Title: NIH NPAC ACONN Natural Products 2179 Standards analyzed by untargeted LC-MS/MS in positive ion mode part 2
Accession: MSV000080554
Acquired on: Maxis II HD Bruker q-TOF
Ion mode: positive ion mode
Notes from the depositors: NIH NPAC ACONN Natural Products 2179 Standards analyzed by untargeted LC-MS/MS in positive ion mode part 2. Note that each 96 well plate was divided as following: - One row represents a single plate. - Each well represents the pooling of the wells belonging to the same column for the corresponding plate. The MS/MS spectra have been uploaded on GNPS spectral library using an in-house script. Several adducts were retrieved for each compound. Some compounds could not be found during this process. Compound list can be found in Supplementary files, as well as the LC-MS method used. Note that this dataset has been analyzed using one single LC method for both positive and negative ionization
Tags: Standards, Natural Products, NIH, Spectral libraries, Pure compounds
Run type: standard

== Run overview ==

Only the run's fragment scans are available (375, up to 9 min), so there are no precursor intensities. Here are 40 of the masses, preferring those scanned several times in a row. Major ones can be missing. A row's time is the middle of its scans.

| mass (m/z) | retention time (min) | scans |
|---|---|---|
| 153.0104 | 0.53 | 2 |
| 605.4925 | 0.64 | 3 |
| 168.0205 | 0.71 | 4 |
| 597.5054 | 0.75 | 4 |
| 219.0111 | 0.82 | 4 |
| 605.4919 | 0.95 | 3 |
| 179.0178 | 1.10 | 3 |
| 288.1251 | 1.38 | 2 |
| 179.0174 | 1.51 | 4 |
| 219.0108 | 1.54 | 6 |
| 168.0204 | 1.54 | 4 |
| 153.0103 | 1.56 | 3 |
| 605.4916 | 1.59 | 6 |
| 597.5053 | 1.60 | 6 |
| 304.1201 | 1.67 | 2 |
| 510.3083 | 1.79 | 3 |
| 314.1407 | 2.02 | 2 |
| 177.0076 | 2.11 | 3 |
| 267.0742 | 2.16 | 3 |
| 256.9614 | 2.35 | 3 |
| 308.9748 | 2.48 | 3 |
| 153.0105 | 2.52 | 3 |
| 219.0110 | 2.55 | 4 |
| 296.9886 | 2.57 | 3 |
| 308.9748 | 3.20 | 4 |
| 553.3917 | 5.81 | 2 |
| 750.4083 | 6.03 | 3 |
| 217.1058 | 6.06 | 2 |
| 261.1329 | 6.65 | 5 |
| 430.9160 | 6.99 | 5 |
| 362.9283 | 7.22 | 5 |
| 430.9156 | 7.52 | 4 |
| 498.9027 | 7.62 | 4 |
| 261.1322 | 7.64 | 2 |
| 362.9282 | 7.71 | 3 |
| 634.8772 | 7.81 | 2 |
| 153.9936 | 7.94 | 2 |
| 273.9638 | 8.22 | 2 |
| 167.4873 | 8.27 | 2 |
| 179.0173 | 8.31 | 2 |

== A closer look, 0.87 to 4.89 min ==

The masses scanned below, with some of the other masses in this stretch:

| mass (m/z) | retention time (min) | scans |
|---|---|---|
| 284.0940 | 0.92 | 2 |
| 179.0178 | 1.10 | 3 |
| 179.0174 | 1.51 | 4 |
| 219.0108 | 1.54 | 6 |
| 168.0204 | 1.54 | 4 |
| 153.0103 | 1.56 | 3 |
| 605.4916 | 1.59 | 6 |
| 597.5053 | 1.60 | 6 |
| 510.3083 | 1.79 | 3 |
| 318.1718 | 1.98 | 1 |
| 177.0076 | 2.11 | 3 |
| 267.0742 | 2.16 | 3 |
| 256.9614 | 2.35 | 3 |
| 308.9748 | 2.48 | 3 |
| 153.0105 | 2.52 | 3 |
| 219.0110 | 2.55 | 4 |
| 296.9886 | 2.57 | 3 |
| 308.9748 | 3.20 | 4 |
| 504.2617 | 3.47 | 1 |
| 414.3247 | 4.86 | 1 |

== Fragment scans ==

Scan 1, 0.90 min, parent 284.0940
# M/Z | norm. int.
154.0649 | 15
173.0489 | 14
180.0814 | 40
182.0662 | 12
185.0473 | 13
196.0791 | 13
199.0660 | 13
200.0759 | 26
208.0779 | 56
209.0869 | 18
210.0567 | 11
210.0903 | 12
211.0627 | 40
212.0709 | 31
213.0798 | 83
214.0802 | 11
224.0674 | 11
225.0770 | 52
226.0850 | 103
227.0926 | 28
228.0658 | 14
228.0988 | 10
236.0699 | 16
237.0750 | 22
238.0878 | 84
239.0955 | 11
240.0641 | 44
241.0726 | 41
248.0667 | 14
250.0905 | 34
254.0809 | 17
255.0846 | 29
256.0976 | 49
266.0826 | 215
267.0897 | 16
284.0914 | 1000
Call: The ion is C16H14NO4+. Estimated probability 0.96.

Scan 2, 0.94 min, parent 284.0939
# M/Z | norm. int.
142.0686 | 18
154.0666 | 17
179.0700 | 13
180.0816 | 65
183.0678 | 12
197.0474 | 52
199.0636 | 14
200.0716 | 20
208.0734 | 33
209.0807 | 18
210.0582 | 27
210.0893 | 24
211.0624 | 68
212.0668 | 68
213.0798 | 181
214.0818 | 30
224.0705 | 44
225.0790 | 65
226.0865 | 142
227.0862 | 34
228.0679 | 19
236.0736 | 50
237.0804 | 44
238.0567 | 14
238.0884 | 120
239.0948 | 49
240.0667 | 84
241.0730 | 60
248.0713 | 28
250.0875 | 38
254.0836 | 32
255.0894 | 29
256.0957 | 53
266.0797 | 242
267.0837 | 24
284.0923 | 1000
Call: The ion is C16H14NO4+. Estimated probability 0.96.

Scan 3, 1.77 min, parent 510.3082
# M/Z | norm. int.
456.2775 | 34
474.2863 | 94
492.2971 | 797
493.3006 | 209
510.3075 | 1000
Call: C27H44NO8+; most likely C27H43NO8 as [M+H]+. No structure assigned. Estimated probability 1.00.
Structure candidates for C27H43NO8 [M+H]+, most likely first:
- CC1CCC2N(C1)CC1C(C(O)C(O)C3(O)C1CC14OC5(O)C(O)CCC1(C)C5CC(O)C34)C2(C)O, p=21%
- CC1CCC2N(C1)CC1C(C(O)C(O)C3(O)C1CCC14OC5(O)C(O)CCC1C5CC(O)C43)C2(C)O, p=10%
- CC1CCC2N(C1)CC1C3(O)CC4(O)C(CCC5C(=O)C(O)CCC54C)C3(O)CC(O)C1(O)C2(C)O, p=5%
- not listed, p=64%

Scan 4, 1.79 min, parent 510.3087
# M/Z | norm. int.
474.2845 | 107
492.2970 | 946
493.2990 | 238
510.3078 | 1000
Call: C27H44NO8+; most likely C27H43NO8 as [M+H]+. No structure assigned. Estimated probability 1.00.
Structure candidates for C27H43NO8 [M+H]+, most likely first:
- CC1CCC2N(C1)CC1C(C(O)C(O)C3(O)C1CC14OC5(O)C(O)CCC1(C)C5CC(O)C34)C2(C)O, p=21%
- CC1CCC2N(C1)CC1C(C(O)C(O)C3(O)C1CCC14OC5(O)C(O)CCC1C5CC(O)C43)C2(C)O, p=10%
- CC1CCC2N(C1)CC1C3(O)CC4(O)C(CCC5C(=O)C(O)CCC54C)C3(O)CC(O)C1(O)C2(C)O, p=5%
- not listed, p=64%

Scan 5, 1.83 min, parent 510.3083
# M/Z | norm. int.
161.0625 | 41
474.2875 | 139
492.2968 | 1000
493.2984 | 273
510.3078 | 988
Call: C27H44NO8+; most likely C27H43NO8 as [M+H]+. No structure assigned. Estimated probability 0.98. Class: Steroids and steroid derivatives.
Structure candidates for C27H43NO8 [M+H]+, most likely first:
- CC1CCC2N(C1)CC1C(C(O)C(O)C3(O)C1CC14OC5(O)C(O)CCC1(C)C5CC(O)C34)C2(C)O, p=21%
- CC1CCC2N(C1)CC1C(C(O)C(O)C3(O)C1CCC14OC5(O)C(O)CCC1C5CC(O)C43)C2(C)O, p=10%
- CC1CCC2N(C1)CC1C3(O)CC4(O)C(CCC5C(=O)C(O)CCC54C)C3(O)CC(O)C1(O)C2(C)O, p=5%
- not listed, p=64%

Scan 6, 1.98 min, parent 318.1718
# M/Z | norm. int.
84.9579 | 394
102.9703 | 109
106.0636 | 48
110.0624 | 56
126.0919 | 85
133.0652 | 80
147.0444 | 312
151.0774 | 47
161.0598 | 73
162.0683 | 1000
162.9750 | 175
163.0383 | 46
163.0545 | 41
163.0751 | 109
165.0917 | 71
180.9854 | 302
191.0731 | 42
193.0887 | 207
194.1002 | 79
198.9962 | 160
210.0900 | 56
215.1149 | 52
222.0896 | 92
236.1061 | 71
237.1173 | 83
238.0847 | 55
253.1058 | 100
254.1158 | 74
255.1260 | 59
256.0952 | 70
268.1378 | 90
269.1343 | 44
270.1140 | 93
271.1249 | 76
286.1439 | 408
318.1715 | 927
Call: The ion is C18H24NO4+. Estimated probability 0.96.

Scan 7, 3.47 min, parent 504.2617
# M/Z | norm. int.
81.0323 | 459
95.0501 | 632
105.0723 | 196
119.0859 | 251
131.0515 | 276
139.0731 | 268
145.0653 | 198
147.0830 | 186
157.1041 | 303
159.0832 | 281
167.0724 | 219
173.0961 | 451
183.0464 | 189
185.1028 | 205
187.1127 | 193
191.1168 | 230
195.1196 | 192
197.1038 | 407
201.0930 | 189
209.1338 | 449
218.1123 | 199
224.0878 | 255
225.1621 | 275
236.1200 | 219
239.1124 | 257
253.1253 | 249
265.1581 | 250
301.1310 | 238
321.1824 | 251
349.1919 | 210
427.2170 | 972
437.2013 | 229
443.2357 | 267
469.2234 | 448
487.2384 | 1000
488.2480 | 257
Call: The ion is C27H38NO8+. Estimated probability 0.99.

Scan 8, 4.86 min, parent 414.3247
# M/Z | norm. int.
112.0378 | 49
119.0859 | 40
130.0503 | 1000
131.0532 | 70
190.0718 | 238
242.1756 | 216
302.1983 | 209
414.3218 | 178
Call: C23H44NO5+; most likely C23H43NO5 as [M+H]+. No structure assigned. Estimated probability 0.93.

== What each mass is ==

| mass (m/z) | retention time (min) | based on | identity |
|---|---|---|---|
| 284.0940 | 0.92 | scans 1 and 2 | C16H14NO4+ |
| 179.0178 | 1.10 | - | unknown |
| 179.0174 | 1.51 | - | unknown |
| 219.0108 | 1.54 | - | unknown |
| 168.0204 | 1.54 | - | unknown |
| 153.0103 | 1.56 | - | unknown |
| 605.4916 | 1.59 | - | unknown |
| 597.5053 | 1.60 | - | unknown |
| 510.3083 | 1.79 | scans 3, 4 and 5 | probably C27H43NO8 [M+H]+ |
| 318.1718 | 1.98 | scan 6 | C18H24NO4+ |
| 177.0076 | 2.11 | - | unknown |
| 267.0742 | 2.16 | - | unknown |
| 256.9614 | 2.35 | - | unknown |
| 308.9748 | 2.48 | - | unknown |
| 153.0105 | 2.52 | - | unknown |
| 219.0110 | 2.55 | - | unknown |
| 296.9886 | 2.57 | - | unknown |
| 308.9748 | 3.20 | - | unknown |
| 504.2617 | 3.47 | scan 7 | C27H38NO8+ |
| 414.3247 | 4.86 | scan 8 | probably C23H43NO5 [M+H]+ |